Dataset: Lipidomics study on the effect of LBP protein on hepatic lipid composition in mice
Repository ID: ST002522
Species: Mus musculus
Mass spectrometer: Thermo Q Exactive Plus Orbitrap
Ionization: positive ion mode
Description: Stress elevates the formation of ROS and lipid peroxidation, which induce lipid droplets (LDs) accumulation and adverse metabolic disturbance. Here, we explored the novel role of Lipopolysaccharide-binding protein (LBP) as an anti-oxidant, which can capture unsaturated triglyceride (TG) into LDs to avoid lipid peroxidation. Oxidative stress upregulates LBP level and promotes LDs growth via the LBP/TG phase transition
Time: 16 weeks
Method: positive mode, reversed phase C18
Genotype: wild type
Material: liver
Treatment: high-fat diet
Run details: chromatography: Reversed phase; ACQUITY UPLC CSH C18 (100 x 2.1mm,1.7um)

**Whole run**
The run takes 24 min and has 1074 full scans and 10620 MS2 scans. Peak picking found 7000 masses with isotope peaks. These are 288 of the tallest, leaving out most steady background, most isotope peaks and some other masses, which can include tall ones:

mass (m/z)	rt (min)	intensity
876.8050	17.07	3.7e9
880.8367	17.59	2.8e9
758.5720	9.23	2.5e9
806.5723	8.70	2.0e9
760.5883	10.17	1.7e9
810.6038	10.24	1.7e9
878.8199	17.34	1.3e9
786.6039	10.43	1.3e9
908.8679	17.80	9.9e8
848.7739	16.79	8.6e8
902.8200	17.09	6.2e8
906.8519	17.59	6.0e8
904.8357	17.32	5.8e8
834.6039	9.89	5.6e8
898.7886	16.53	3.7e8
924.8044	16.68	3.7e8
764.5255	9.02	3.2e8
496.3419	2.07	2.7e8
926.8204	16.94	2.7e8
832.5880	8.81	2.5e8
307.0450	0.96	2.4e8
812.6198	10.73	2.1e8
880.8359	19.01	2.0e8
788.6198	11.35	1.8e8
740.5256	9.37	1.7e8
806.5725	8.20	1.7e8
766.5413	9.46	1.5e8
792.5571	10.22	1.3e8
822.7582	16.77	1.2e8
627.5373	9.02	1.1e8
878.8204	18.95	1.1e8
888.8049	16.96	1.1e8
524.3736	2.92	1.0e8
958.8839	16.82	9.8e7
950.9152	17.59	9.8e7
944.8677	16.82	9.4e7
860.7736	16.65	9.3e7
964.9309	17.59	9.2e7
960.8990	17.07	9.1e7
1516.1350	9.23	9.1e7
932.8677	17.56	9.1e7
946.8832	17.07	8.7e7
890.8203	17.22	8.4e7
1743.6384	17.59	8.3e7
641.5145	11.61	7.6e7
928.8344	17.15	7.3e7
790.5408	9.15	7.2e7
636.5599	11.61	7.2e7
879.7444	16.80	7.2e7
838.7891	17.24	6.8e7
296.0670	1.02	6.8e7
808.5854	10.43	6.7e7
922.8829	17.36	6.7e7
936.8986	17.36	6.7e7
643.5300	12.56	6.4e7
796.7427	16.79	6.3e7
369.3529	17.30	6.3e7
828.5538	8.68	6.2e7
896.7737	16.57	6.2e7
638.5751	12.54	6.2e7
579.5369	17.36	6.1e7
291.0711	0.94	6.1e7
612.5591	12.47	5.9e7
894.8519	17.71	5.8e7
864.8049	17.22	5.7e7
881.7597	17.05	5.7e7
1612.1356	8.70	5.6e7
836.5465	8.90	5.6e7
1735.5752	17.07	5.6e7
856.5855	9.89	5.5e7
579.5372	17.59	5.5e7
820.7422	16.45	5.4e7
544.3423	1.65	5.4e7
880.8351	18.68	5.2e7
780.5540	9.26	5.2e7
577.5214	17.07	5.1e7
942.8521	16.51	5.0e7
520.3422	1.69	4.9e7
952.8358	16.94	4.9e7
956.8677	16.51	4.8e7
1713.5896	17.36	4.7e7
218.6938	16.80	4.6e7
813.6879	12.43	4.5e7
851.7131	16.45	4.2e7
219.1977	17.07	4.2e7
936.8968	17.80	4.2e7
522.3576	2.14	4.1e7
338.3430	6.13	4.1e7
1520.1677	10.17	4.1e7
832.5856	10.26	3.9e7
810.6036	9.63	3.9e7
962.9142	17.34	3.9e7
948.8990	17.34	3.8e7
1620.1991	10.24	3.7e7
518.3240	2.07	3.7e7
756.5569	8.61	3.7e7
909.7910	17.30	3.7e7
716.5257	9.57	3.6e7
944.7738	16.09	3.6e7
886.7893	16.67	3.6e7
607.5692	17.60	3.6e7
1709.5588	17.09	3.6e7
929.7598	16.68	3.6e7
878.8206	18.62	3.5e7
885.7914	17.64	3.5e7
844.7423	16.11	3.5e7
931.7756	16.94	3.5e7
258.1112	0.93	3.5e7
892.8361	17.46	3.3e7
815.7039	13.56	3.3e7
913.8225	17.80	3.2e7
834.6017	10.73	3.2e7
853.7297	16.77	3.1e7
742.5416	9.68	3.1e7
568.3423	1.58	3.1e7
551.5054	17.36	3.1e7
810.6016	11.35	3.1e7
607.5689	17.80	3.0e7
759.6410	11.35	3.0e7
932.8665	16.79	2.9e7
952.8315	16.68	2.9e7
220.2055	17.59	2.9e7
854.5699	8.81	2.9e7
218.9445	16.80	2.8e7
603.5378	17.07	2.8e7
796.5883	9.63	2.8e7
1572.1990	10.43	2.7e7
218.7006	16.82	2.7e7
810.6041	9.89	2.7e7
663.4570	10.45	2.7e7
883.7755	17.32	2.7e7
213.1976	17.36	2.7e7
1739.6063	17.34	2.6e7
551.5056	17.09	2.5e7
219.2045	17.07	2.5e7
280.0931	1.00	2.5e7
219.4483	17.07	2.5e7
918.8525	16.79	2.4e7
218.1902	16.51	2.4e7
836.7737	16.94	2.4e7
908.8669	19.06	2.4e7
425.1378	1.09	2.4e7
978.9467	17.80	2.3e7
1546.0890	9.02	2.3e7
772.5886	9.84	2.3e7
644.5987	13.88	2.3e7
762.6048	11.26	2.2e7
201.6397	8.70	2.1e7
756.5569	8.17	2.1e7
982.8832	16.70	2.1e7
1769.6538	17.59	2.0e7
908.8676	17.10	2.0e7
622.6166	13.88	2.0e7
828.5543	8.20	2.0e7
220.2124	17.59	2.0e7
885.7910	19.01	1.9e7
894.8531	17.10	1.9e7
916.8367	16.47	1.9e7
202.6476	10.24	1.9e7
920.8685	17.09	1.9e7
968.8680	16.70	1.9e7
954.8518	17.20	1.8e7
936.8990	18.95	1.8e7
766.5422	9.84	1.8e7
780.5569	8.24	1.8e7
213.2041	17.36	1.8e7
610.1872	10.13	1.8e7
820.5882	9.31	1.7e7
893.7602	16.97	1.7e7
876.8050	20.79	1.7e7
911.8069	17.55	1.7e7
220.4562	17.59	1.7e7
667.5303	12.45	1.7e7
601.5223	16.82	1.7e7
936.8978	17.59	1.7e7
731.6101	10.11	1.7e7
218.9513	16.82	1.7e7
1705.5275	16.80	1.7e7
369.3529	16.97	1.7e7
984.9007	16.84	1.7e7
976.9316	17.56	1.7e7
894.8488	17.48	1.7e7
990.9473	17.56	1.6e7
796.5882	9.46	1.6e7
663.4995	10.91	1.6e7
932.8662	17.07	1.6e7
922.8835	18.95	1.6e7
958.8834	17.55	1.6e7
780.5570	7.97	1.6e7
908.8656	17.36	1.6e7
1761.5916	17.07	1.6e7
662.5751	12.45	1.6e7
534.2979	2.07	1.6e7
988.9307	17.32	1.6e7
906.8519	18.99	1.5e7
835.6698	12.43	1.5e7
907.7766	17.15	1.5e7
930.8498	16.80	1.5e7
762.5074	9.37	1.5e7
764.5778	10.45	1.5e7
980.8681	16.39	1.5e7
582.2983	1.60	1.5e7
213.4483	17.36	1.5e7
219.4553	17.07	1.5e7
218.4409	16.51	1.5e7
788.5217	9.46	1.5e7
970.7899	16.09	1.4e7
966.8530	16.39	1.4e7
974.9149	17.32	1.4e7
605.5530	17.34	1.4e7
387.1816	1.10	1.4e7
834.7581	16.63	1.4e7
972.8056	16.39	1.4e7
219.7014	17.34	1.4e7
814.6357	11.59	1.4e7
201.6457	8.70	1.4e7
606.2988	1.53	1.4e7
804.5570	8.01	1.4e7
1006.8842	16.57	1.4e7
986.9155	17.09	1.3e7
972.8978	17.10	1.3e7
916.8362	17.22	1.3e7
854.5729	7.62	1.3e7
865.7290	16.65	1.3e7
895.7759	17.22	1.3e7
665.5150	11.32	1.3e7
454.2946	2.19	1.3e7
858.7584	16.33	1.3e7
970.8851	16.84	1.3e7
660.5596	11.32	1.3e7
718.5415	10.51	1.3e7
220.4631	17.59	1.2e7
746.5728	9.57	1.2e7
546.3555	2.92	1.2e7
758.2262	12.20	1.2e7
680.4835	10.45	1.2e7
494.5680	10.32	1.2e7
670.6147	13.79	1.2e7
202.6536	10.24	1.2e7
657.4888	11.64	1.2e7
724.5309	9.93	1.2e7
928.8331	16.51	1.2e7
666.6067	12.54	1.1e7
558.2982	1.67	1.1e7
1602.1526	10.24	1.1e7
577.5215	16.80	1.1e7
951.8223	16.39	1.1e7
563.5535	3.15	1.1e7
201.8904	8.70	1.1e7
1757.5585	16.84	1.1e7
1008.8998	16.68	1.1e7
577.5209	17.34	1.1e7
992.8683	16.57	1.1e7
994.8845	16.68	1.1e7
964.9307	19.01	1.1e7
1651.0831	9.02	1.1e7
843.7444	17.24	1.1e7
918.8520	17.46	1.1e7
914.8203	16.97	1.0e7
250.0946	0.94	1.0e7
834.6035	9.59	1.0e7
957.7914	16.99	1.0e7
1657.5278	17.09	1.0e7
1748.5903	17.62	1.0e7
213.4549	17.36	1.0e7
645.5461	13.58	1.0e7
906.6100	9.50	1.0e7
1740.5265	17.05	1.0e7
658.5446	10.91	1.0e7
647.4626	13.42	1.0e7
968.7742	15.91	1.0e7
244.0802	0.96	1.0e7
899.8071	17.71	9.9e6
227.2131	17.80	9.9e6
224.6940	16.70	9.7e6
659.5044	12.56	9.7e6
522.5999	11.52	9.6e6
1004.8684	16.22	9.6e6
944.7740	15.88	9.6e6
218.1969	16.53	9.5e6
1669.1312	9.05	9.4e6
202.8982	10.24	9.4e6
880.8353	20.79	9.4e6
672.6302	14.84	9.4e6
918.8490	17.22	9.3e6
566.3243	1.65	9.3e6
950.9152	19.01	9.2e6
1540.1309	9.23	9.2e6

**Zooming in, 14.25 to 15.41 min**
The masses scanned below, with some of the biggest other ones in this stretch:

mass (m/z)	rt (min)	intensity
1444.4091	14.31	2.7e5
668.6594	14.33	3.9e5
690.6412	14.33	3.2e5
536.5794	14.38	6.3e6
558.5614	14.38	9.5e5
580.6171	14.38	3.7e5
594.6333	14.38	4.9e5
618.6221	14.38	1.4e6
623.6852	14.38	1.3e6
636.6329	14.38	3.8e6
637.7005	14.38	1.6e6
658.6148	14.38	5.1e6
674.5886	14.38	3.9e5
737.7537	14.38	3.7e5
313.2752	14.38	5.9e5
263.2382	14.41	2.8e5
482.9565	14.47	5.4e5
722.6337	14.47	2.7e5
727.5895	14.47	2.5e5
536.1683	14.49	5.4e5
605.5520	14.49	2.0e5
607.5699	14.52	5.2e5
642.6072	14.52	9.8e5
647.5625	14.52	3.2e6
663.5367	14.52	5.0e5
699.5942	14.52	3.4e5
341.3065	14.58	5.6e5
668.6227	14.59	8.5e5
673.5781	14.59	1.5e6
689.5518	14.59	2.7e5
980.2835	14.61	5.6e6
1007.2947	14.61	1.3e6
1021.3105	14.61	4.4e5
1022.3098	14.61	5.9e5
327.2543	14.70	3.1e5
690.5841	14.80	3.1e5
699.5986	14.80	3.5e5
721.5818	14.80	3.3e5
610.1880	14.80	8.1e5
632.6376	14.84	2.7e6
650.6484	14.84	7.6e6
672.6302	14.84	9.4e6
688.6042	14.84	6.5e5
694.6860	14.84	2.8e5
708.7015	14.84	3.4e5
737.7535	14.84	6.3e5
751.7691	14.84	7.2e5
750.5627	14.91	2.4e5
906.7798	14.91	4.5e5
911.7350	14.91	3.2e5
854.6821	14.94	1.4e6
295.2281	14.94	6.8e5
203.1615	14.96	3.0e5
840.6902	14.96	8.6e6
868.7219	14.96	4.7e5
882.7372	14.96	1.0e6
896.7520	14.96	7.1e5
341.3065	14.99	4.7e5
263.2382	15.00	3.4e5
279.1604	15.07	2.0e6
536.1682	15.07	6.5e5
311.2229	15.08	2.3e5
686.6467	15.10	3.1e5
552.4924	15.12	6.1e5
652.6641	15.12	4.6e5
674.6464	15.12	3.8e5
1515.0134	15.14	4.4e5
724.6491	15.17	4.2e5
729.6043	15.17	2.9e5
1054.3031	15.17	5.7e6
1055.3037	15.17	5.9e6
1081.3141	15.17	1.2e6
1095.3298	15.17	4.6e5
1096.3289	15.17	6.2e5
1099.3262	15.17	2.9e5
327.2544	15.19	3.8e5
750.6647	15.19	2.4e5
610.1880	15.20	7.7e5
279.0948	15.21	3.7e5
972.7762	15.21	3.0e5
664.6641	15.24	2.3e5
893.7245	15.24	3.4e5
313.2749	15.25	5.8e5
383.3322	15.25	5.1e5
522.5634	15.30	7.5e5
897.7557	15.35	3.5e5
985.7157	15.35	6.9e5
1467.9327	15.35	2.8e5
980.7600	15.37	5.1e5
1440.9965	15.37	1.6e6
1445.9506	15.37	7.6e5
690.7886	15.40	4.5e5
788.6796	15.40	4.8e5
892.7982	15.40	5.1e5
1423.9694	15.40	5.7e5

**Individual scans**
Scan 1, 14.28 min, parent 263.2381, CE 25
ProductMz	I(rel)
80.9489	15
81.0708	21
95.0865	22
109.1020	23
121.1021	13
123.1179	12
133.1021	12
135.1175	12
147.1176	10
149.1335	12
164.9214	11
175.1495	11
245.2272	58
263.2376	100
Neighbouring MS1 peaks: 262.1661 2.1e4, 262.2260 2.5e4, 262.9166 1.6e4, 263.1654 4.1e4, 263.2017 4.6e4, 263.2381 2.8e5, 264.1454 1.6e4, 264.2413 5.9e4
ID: Ion formula C18H31O+; adduct and structure open. Estimated probability 1.00.
Peak formulas, by exact mass: m/z 263.2376 precursor | m/z 175.1495 C13H19+ (C5H12O lost) | m/z 149.1335 C11H17+ | m/z 147.1176 C11H15+ | m/z 135.1175 C10H15+ | m/z 133.1021 C10H13+ | m/z 123.1179 C9H15+ | m/z 121.1021 C9H13+ | m/z 109.1020 C8H13+ | m/z 95.0865 C7H11+ | m/z 81.0708 C6H9+

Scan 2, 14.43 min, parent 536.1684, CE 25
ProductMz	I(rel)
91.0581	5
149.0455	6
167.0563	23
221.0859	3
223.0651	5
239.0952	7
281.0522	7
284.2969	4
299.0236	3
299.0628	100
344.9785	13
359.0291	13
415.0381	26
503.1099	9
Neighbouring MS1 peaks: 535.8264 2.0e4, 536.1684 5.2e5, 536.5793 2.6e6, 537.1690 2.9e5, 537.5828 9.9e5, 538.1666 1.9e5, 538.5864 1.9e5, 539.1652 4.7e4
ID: Reads as siloxane background ion. Estimated probability 0.95. The spectrum may be mixed.

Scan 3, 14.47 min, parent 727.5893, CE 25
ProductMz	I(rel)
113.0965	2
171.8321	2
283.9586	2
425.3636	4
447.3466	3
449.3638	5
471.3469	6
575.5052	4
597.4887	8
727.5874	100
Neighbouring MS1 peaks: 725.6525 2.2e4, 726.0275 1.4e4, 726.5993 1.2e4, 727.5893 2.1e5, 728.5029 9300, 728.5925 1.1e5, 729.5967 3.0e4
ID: Best ion formula, uncertain: C44H80NaO6+.
Peak formulas, by exact mass: m/z 727.5874 precursor | m/z 597.4887 C37H66NaO4+ | m/z 575.5052 C35H68NaO4+ | m/z 471.3469 C28H48NaO4+ | m/z 449.3638 C26H50NaO4+ | m/z 447.3466 C26H48NaO4+ | m/z 425.3636 C24H50NaO4+ | m/z 113.0965 C7H13O+

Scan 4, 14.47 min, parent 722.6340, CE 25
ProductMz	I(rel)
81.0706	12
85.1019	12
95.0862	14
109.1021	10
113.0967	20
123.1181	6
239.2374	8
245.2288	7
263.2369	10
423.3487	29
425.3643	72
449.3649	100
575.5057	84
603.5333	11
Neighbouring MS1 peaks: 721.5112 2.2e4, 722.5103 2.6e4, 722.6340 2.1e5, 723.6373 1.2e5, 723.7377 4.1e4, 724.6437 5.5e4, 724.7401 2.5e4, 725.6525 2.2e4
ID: [M+NH4]+ of TG 41:2, C44H80O6 (rule-based lipid annotation).
Peak formulas, by exact mass: m/z 449.3649 C28H49O4+ | m/z 245.2288 C18H29+ | m/z 123.1181 C9H15+ | m/z 113.0967 C7H13O+ | m/z 109.1021 C8H13+ | m/z 95.0862 C7H11+ | m/z 85.1019 C6H13+ | m/z 81.0706 C6H9+

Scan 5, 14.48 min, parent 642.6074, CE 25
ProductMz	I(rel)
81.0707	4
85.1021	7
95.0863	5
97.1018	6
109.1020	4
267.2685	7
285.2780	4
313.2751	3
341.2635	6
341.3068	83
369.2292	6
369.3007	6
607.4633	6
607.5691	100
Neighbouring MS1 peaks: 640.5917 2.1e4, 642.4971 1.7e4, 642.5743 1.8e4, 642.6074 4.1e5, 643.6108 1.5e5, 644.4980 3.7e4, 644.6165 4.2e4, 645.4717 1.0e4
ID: DG 18:0_18:0, C39H76O5, [M+NH4]+; diacylglycerol by its class-specific fragments.
Peak formulas, by exact mass: m/z 607.5691 C39H75O4+ (H2O + NH3 lost) | m/z 341.3068 C21H41O3+ | m/z 109.1020 C8H13+ | m/z 97.1018 C7H13+ | m/z 95.0863 C7H11+ | m/z 85.1021 C6H13+ | m/z 81.0707 C6H9+

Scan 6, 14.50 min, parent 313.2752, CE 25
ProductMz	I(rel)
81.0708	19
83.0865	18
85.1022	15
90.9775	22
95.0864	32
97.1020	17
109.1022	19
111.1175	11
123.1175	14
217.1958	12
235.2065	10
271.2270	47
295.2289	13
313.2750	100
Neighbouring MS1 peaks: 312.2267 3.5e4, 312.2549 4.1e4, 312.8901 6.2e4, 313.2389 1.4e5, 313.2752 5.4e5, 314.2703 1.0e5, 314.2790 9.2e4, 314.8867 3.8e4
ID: Ion formula C19H37O3+; adduct and structure open. Possibly formed in the source. Estimated probability 0.99.
Peak formulas, by exact mass: m/z 313.2750 precursor | m/z 123.1175 C9H15+ | m/z 111.1175 C8H15+ | m/z 109.1022 C8H13+ | m/z 97.1020 C7H13+ | m/z 95.0864 C7H11+ | m/z 85.1022 C6H13+ | m/z 83.0865 C6H11+ | m/z 81.0708 C6H9+

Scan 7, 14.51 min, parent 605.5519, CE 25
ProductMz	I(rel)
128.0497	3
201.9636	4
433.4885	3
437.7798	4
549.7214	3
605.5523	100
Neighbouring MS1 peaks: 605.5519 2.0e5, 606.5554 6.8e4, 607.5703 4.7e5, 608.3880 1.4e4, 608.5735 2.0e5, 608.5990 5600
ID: Reads as inorganic or metal-containing ion. Estimated probability 0.65.

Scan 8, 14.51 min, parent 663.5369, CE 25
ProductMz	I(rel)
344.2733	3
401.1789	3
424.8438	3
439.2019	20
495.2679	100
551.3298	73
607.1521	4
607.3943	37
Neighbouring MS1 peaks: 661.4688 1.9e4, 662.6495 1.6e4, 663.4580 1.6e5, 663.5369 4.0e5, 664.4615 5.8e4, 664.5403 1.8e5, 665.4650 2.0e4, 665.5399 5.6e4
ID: Appears at about the same time as scan 5, and the two masses fit one molecule, C39H76O5, as [M+NH4]+ there and [M+K]+ here. So this ion is probably C39H76KO5+.

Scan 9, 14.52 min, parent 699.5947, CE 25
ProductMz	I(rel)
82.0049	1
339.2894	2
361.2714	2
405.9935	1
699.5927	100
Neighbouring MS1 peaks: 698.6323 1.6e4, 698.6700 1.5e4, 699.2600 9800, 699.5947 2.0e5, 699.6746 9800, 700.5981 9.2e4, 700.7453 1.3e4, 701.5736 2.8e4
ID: Best ion formula, uncertain: C43H80NaO5+.
Peak formulas, by exact mass: m/z 699.5927 precursor | m/z 339.2894 C19H40NaO3+ | m/z 82.0049 C4H2O2+•

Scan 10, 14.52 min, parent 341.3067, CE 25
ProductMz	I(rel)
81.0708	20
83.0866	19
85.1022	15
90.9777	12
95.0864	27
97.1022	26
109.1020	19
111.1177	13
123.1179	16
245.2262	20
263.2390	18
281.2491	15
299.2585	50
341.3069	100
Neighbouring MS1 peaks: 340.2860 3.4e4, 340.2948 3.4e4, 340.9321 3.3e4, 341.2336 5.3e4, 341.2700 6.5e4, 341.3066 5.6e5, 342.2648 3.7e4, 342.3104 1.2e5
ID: Ion C21H41O3+, likely [M+H]+ of C21H40O3; structure open. Estimated probability 0.83.
Peak formulas, by exact mass: m/z 341.3069 precursor | m/z 281.2491 C18H33O2+ (C3H8O lost) | m/z 263.2390 C18H31O+ | m/z 123.1179 C9H15+ | m/z 111.1177 C8H15+ | m/z 109.1020 C8H13+ | m/z 97.1022 C7H13+ | m/z 95.0864 C7H11+ | m/z 85.1022 C6H13+ | m/z 83.0866 C6H11+ | m/z 81.0708 C6H9+

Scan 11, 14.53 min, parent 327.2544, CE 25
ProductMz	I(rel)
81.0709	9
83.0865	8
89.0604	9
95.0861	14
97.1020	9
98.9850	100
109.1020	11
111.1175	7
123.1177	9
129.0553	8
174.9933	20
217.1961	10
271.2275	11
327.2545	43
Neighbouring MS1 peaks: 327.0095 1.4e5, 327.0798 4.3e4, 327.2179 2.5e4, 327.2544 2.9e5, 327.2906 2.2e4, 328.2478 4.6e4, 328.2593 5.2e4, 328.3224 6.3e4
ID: Ion formula C19H35O4+; adduct and structure open. This scan alone may not settle the call. Some main peaks are unassigned, so the spectrum may be mixed.

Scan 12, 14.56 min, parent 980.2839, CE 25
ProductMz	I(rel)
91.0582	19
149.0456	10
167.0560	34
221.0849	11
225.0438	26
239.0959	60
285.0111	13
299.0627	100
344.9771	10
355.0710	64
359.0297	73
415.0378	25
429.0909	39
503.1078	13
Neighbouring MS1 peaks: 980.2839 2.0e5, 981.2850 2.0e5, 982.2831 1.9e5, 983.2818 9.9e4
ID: Reads as siloxane background ion. Estimated probability 0.95.

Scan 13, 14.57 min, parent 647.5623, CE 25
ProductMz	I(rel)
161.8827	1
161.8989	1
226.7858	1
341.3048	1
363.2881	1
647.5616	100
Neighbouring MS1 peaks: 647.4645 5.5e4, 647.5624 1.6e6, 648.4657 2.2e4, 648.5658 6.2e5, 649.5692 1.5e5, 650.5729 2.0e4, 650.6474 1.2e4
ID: Appears at about the same time as scan 5, and together they fit one molecule, C39H76O5, as [M+NH4]+ there and [M+Na]+ here. So this ion is probably C39H76NaO5+.

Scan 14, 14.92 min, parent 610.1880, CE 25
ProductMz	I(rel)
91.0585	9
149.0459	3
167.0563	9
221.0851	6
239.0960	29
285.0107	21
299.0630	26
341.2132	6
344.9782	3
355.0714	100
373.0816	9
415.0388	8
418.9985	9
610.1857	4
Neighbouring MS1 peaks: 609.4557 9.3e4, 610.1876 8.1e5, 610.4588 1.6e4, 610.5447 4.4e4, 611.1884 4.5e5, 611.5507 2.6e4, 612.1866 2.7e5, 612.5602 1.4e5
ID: Reads as siloxane background ion. Estimated probability 0.95.

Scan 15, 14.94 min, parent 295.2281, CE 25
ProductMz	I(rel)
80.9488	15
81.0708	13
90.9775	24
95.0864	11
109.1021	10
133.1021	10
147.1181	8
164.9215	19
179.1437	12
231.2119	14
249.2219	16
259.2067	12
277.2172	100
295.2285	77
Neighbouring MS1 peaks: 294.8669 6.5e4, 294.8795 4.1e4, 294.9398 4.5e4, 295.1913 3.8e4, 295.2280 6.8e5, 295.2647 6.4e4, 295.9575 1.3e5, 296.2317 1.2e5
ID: Ion C18H31O3+, likely [M+H]+ of C18H30O3; structure open.

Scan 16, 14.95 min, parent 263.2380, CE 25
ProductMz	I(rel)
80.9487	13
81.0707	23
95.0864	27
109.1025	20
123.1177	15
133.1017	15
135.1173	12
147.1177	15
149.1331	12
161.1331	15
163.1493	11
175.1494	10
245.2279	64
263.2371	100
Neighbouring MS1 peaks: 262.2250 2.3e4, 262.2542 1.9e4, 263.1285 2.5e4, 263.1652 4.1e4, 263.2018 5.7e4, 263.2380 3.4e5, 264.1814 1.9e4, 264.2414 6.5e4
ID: Neutral losses: H2O to 245.2279. Candidate ion formulas, none certain: C18H31O+, score 0.96. If C18H31O+: fragments: 245.2279 C18H29+, 175.1494 C13H19+, 163.1493 C12H19+, 161.1331 C12H17+, 149.1331 C11H17+, 147.1177 C11H15+, 135.1173 C10H15+, 133.1017 C10H13+, 123.1177 C9H15+, 109.1025 C8H13+, 95.0864 C7H11+, 81.0707 C6H9+. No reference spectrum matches.

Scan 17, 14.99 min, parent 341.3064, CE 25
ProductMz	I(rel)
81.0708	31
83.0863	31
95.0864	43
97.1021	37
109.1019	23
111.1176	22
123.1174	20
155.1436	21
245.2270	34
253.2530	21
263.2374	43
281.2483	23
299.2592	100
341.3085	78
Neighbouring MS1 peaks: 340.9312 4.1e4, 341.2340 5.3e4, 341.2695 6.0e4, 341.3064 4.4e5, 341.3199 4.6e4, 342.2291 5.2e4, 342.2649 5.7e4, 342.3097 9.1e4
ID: Ion C21H41O3+, likely [M+H]+ of C21H40O3; structure open. Estimated probability 0.84.
Peak formulas, by exact mass: m/z 341.3085 precursor | m/z 155.1436 C10H19O+ | m/z 123.1174 C9H15+ | m/z 111.1176 C8H15+ | m/z 109.1019 C8H13+ | m/z 97.1021 C7H13+ | m/z 95.0864 C7H11+ | m/z 83.0863 C6H11+ | m/z 81.0708 C6H9+

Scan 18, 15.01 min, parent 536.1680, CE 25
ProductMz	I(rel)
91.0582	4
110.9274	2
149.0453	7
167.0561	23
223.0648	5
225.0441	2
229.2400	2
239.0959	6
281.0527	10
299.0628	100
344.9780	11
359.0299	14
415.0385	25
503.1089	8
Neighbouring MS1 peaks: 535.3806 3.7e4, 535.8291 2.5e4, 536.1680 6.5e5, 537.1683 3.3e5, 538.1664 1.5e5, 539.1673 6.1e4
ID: Reads as siloxane background ion. Estimated probability 0.95.

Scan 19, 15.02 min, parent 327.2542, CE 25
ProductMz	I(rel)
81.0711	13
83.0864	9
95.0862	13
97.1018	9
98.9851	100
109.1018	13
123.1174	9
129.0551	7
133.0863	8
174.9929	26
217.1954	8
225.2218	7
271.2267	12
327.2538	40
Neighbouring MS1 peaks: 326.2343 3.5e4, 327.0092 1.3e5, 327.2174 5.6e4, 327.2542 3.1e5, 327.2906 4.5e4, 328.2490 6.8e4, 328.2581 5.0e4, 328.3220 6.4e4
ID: Ion formula C19H35O4+; adduct and structure open. This scan alone may not settle the call.

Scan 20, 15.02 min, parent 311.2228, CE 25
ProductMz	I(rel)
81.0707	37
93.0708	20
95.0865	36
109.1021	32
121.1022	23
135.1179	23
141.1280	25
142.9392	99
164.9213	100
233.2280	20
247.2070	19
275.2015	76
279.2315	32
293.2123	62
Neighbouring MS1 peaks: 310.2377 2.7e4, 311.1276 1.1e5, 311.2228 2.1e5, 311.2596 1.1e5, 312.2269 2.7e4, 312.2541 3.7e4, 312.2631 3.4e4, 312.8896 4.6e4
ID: Ion formula C18H31O4+; adduct and structure open. The spectrum may be mixed.

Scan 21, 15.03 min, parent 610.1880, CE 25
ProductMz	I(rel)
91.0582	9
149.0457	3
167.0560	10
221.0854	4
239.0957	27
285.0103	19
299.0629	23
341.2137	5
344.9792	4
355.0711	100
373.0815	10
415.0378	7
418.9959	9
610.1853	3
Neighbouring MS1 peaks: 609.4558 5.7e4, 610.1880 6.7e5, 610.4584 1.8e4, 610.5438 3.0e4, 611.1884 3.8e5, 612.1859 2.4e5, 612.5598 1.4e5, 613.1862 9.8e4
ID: Reads as siloxane background ion. Estimated probability 0.95.

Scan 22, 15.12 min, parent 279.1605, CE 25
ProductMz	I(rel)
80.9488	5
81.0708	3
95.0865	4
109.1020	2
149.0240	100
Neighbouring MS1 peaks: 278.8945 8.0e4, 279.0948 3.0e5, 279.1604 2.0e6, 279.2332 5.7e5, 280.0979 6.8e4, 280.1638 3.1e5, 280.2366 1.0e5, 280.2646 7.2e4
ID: Ion formula C16H23O4+; adduct and structure open. Estimated probability 1.00.
Peak formulas, by exact mass: m/z 149.0240 C8H5O3+

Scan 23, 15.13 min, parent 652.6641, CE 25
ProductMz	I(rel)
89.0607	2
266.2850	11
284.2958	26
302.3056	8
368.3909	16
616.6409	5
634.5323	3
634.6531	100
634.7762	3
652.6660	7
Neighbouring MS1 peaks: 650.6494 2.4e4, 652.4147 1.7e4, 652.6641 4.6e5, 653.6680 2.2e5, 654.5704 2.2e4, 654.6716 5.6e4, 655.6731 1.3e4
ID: [M+H]+ of Cer 42:0;O2, C42H85NO3; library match, given at the level the spectrum supports. Sum composition; the individual chains are not resolved.
Peak formulas, by exact mass: m/z 652.6660 precursor | m/z 634.6531 C42H84NO2+ (H2O lost) | m/z 368.3909 C24H50NO+

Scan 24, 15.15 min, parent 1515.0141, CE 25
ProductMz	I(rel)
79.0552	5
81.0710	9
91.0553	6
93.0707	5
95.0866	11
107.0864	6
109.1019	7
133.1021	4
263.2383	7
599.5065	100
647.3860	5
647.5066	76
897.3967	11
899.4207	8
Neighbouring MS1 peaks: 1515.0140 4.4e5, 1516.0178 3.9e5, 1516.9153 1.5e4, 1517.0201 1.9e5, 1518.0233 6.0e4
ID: Best ion formula, uncertain: C85H146NO17P2+. Some main peaks are unassigned, so the spectrum may be mixed.

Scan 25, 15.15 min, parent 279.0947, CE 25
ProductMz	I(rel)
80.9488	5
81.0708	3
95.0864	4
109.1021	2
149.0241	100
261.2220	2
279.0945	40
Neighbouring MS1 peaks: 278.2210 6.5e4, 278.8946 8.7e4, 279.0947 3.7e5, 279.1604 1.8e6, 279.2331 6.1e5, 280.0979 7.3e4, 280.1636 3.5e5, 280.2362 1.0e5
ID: Best ion formula, uncertain: C18H16OP+. This scan alone may not settle the call. Some main peaks are unassigned, so the spectrum may be mixed. The spectrum may be mixed.

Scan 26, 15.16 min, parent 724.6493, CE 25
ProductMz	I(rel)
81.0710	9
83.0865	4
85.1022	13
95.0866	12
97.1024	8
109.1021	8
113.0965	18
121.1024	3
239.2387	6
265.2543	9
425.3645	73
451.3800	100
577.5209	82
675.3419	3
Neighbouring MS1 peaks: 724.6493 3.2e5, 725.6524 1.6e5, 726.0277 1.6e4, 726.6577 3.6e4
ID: triacylglycerol; TG 41:1; C44H82O6; [M+NH4]+.
Peak formulas, by exact mass: m/z 425.3645 C26H49O4+ | m/z 265.2543 C18H33O+ | m/z 239.2387 C16H31O+ | m/z 113.0965 C7H13O+ | m/z 109.1021 C8H13+ | m/z 97.1024 C7H13+ | m/z 95.0866 C7H11+ | m/z 85.1022 C6H13+ | m/z 81.0710 C6H9+

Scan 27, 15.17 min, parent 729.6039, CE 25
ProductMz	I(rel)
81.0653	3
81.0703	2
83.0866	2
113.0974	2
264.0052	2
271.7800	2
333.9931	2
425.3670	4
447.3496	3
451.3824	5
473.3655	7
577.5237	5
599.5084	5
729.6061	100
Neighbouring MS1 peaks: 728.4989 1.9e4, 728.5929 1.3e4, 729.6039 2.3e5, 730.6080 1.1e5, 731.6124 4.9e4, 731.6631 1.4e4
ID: Elutes with scan 26, and the two masses fit one molecule, C44H82O6, as [M+NH4]+ there and [M+Na]+ here. So this ion is probably C44H82NaO6+.
Peak formulas, by exact mass: m/z 729.6061 precursor | m/z 473.3655 C28H50NaO4+ | m/z 451.3824 C28H51O4+ | m/z 425.3670 C26H49O4+ | m/z 113.0974 C7H13O+ | m/z 83.0866 C6H11+ | m/z 81.0703 C6H9+

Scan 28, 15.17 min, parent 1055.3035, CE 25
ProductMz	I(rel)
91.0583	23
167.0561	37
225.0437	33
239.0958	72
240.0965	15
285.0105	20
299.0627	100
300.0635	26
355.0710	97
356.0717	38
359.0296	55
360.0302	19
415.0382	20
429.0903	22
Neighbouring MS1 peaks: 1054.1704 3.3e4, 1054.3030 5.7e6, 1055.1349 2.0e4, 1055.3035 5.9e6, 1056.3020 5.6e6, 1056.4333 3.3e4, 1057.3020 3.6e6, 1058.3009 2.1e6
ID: Reads as siloxane background ion. Estimated probability 0.95.

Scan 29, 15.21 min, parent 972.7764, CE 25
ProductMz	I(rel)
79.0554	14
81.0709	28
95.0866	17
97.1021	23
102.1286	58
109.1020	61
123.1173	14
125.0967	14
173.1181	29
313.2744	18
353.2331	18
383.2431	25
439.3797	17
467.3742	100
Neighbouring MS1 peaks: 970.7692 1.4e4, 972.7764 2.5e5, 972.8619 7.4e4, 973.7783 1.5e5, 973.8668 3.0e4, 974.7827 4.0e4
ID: By mass alone: 125.0967 C8H13O+, 123.1173 C9H15+, 109.1020 C8H13+, 102.1286 C6H16N+, 97.1021 C7H13+, 95.0866 C7H11+, 81.0709 C6H9+, 79.0554 C6H7+. No confident formula. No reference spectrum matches.

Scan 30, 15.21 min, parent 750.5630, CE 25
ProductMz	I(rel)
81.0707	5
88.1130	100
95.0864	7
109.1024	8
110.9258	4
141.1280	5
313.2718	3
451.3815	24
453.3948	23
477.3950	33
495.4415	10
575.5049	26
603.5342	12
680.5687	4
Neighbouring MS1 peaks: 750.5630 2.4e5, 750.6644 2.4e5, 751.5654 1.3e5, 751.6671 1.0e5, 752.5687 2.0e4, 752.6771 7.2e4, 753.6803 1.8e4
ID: By mass alone: 109.1024 C8H13+, 95.0864 C7H11+, 88.1130 C5H14N+, 81.0707 C6H9+. No confident formula. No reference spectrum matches.

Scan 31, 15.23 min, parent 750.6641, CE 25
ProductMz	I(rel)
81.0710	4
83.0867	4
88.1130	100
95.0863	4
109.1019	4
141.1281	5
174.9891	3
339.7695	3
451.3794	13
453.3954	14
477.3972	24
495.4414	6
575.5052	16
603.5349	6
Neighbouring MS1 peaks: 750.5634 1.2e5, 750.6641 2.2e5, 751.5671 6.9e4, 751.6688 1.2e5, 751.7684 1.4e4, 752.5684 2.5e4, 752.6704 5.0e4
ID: Ion formula C46H88NO6+; adduct and structure open. Estimated probability 1.00. Class: Glycerolipids.
Peak formulas, by exact mass: m/z 477.3972 C30H53O4+ | m/z 141.1281 C9H17O+ | m/z 81.0710 C6H9+

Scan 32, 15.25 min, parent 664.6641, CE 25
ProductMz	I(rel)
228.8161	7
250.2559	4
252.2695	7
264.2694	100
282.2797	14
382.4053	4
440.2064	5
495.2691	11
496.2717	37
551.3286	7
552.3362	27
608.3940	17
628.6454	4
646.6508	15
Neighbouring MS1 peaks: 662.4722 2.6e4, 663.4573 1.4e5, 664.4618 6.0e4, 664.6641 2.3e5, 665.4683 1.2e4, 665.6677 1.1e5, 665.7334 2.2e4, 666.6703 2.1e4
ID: Cer 18:1;O2/25:0, C43H85NO3, [M+H]+; ceramide by its class-specific fragments.
Peak formulas, by exact mass: m/z 628.6454 C43H82NO+ (2 H2O lost)

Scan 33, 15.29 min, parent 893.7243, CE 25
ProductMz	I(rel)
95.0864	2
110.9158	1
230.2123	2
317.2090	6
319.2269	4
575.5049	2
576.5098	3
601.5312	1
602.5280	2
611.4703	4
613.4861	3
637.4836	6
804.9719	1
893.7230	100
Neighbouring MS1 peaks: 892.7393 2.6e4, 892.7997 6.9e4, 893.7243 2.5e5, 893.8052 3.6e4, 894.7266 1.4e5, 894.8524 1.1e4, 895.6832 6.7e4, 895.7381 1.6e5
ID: Best ion formula, uncertain: C55H98NaO7+. Estimated probability 0.65.
Peak formulas, by exact mass: m/z 893.7230 precursor | m/z 637.4836 C39H66NaO5+ | m/z 575.5049 C35H68NaO4+ | m/z 319.2269 C18H32NaO3+ | m/z 95.0864 C7H11+

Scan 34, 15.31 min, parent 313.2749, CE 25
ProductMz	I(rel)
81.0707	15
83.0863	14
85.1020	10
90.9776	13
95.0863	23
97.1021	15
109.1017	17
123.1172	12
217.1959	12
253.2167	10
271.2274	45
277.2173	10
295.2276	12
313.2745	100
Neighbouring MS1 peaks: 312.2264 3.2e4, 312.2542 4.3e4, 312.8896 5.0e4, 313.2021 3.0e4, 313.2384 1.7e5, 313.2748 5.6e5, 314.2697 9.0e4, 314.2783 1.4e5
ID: Ion formula C19H37O3+; adduct and structure open. Estimated probability 0.99.
Peak formulas, by exact mass: m/z 313.2745 precursor | m/z 123.1172 C9H15+ | m/z 109.1017 C8H13+ | m/z 97.1021 C7H13+ | m/z 95.0863 C7H11+ | m/z 85.1020 C6H13+ | m/z 83.0863 C6H11+ | m/z 81.0707 C6H9+

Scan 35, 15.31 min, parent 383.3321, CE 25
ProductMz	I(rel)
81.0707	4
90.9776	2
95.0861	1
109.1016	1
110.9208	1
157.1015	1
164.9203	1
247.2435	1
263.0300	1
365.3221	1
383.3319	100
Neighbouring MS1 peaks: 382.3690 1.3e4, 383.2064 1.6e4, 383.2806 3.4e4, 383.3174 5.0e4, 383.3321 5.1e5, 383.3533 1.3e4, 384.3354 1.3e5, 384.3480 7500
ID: Ion formula C27H43O+; adduct and structure open. Estimated probability 0.99.
Peak formulas, by exact mass: m/z 383.3319 precursor | m/z 365.3221 C27H41+ (H2O lost) | m/z 247.2435 C18H31+ | m/z 157.1015 C12H13+ | m/z 109.1016 C8H13+ | m/z 95.0861 C7H11+ | m/z 81.0707 C6H9+
Chance of each structure: 3,5-cholestadien-7-one, CC(C)CCCC(C)C1CCC2C3C(=O)C=C4C=CCCC4(C)C3CCC12C as [M+H]+, p=21% | CC(C)CCCC(C)C1CCC2C3=CC=C4CC(=O)CCC4(C)C3CCC21C as [M+H]+, p=12% | 7-Oxocholesterol, CC(C)CCCC(C)C1CCC2C3C(=O)C=C4CC(O)CCC4(C)C3CCC12C as [M+H-H2O]+, p=6% | CC(C)CCCC(C)C1CCC2C3C(C=O)=C4C=CCCC4(C)C3CCC12C as [M+H]+, p=5% | CC(C)CCCC(C)C1CCC2C3CC(=O)C4=CC=CCC4(C)C3CCC12C as [M+H]+, p=3% | other, p=53%

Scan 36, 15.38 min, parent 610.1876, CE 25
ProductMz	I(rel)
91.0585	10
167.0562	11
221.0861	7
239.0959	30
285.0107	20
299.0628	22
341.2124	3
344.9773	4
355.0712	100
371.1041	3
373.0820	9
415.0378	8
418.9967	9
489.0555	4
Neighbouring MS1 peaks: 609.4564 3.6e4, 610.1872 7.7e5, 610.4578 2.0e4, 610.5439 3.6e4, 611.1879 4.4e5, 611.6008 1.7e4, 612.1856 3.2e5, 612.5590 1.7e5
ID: Reads as siloxane background ion. Estimated probability 0.95.

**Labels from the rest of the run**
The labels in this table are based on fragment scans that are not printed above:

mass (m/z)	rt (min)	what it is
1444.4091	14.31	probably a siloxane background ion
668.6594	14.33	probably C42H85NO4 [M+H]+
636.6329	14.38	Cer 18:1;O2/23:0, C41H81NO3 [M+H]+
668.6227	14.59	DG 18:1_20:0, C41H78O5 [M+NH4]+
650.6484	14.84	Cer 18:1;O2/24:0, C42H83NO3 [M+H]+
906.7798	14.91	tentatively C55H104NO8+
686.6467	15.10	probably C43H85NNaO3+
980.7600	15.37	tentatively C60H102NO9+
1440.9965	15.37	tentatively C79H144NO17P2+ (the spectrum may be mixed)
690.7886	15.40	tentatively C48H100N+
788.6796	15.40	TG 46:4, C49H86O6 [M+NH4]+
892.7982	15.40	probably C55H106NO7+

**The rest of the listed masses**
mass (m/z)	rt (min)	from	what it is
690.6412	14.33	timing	probably [M+Na]+ of the molecule that gives 668.6594 (C42H85NO4)
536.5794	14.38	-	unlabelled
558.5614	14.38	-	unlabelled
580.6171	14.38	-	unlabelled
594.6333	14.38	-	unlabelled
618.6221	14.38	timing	probably [M+H-H2O]+ of the molecule that gives 636.6329 (Cer 18:1;O2/23:0)
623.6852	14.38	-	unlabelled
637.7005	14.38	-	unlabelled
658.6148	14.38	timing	probably [M+Na]+ of the molecule that gives 636.6329 (Cer 18:1;O2/23:0)
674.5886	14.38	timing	probably [M+K]+ of the molecule that gives 636.6329 (Cer 18:1;O2/23:0)
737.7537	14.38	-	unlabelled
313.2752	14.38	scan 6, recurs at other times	C19H37O3+ (perhaps background, or a peak's tail)
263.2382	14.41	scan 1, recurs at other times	C18H31O+ (perhaps background, or a peak's tail)
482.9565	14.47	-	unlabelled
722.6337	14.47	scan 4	TG 41:2, C44H80O6 [M+NH4]+
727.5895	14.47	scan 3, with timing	probably [M+Na]+ of the molecule that gives 722.6337 (TG 41:2)
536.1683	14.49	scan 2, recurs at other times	probably a siloxane background ion (perhaps background, or a peak's tail)
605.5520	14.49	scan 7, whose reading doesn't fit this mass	unlabelled
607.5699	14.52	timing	probably [M+H-H2O]+ of the molecule that gives 642.6072 (DG 18:0_18:0)
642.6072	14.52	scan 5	DG 18:0_18:0, C39H76O5 [M+NH4]+
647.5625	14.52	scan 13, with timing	probably [M+Na]+ of the molecule that gives 642.6072 (DG 18:0_18:0)
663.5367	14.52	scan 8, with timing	probably [M+K]+ of the molecule that gives 642.6072 (DG 18:0_18:0)
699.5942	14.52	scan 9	tentatively C43H80NaO5+
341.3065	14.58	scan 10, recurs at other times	probably C21H40O3 [M+H]+ (perhaps background, or a peak's tail)
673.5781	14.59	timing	probably [M+Na]+ of the molecule that gives 668.6227 (DG 18:1_20:0)
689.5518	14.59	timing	probably [M+K]+ of the molecule that gives 668.6227 (DG 18:1_20:0)
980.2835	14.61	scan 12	probably a siloxane background ion
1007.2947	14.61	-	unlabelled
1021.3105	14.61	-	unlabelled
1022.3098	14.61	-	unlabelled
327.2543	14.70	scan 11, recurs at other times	probably C19H35O4+ (the spectrum may be mixed) (perhaps background, or a peak's tail)
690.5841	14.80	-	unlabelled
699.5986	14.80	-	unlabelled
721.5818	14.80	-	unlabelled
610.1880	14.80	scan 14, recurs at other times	probably a siloxane background ion (perhaps background, or a peak's tail)
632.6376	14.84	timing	probably [M+H-H2O]+ of the molecule that gives 650.6484 (Cer 18:1;O2/24:0)
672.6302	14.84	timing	probably [M+Na]+ of the molecule that gives 650.6484 (Cer 18:1;O2/24:0)
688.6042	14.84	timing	probably [M+K]+ of the molecule that gives 650.6484 (Cer 18:1;O2/24:0)
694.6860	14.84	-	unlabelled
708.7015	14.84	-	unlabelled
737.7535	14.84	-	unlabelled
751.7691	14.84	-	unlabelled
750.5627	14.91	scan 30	unlabelled
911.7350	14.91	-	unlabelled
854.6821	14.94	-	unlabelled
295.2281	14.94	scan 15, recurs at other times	probably C18H30O3 [M+H]+ (perhaps background, or a peak's tail)
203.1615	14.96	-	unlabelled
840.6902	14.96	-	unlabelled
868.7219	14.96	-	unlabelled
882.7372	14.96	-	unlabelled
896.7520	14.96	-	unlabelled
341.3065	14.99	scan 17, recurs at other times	probably C21H40O3 [M+H]+ (perhaps background, or a peak's tail)
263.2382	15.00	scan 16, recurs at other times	unlabelled (perhaps background, or a peak's tail)
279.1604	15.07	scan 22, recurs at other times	C16H23O4+ (perhaps background, or a peak's tail)
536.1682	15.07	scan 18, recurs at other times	probably a siloxane background ion (perhaps background, or a peak's tail)
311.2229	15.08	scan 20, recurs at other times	probably C18H31O4+ (the spectrum may be mixed) (perhaps background, or a peak's tail)
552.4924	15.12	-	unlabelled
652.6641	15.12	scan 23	putatively Cer 42:0;O2, C42H85NO3 [M+H]+
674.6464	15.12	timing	probably [M+Na]+ of the molecule that gives 652.6641 (putatively Cer 42:0;O2)
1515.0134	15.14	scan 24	tentatively C85H146NO17P2+ (the spectrum may be mixed)
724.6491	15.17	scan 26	TG 41:1, C44H82O6 [M+NH4]+
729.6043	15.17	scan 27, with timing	probably [M+Na]+ of the molecule that gives 724.6491 (TG 41:1)
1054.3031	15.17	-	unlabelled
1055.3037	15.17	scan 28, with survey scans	probably an isotope peak of 1054.3031
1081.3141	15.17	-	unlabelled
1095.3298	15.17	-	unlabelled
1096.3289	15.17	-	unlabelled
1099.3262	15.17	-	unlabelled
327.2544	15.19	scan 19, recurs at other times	probably C19H35O4+ (perhaps background, or a peak's tail)
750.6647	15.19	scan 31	C46H88NO6+
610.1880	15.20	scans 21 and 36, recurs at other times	probably a siloxane background ion (perhaps background, or a peak's tail)
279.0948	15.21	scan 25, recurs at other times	tentatively C18H16OP+ (the spectrum may be mixed) (perhaps background, or a peak's tail)
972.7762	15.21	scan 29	unlabelled
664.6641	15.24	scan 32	Cer 18:1;O2/25:0, C43H85NO3 [M+H]+
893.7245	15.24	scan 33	tentatively C55H98NaO7+
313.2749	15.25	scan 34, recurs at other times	C19H37O3+ (perhaps background, or a peak's tail)
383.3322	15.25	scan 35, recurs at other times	C27H43O+ (perhaps background, or a peak's tail)
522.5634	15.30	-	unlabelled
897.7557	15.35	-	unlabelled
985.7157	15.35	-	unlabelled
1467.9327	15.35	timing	probably [M+2Na-H]+ of the molecule that gives 1440.9965 (tentatively C79H140O17P2)
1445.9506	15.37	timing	probably [M+Na]+ of the molecule that gives 1440.9965 (tentatively C79H140O17P2)
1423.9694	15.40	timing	probably [M+H]+ of the molecule that gives 1440.9965 (tentatively C79H140O17P2)

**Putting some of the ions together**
- At 14.33 min, 2 masses probably come from one molecule, C42H85NO4: 668.6594 [M+H]+ and 690.6412 [M+Na]+.
- At 14.38 min, 4 masses probably come from one molecule, Cer 18:1;O2/23:0 (C41H81NO3): 636.6329 [M+H]+, 658.6148 [M+Na]+, 674.5886 [M+K]+ and 618.6221 [M+H-H2O]+.
- At 14.47 min, 2 masses probably come from one molecule, TG 41:2 (C44H80O6): 722.6337 [M+NH4]+ and 727.5895 [M+Na]+.
- At 14.52 min, 4 masses probably come from one molecule, DG 18:0_18:0 (C39H76O5): 642.6072 [M+NH4]+, 647.5625 [M+Na]+, 663.5367 [M+K]+ and 607.5699 [M+H-H2O]+.
- At 14.59 min, 3 masses probably come from one molecule, DG 18:1_20:0 (C41H78O5): 668.6227 [M+NH4]+, 673.5781 [M+Na]+ and 689.5518 [M+K]+.
- At 14.84 min, 4 masses probably come from one molecule, Cer 18:1;O2/24:0 (C42H83NO3): 650.6484 [M+H]+, 672.6302 [M+Na]+, 688.6042 [M+K]+ and 632.6376 [M+H-H2O]+.
- At 15.12 min, 2 masses probably come from one molecule, putatively Cer 42:0;O2 (C42H85NO3): 652.6641 [M+H]+ and 674.6464 [M+Na]+.
- At 15.17 min, 2 masses probably come from one molecule, TG 41:1 (C44H82O6): 724.6491 [M+NH4]+ and 729.6043 [M+Na]+.
- At 15.37 min, 4 masses probably come from one molecule, C79H140O17P2: 1440.9965 [M+NH4]+, 1423.9694 [M+H]+, 1445.9506 [M+Na]+ and 1467.9327 [M+2Na-H]+.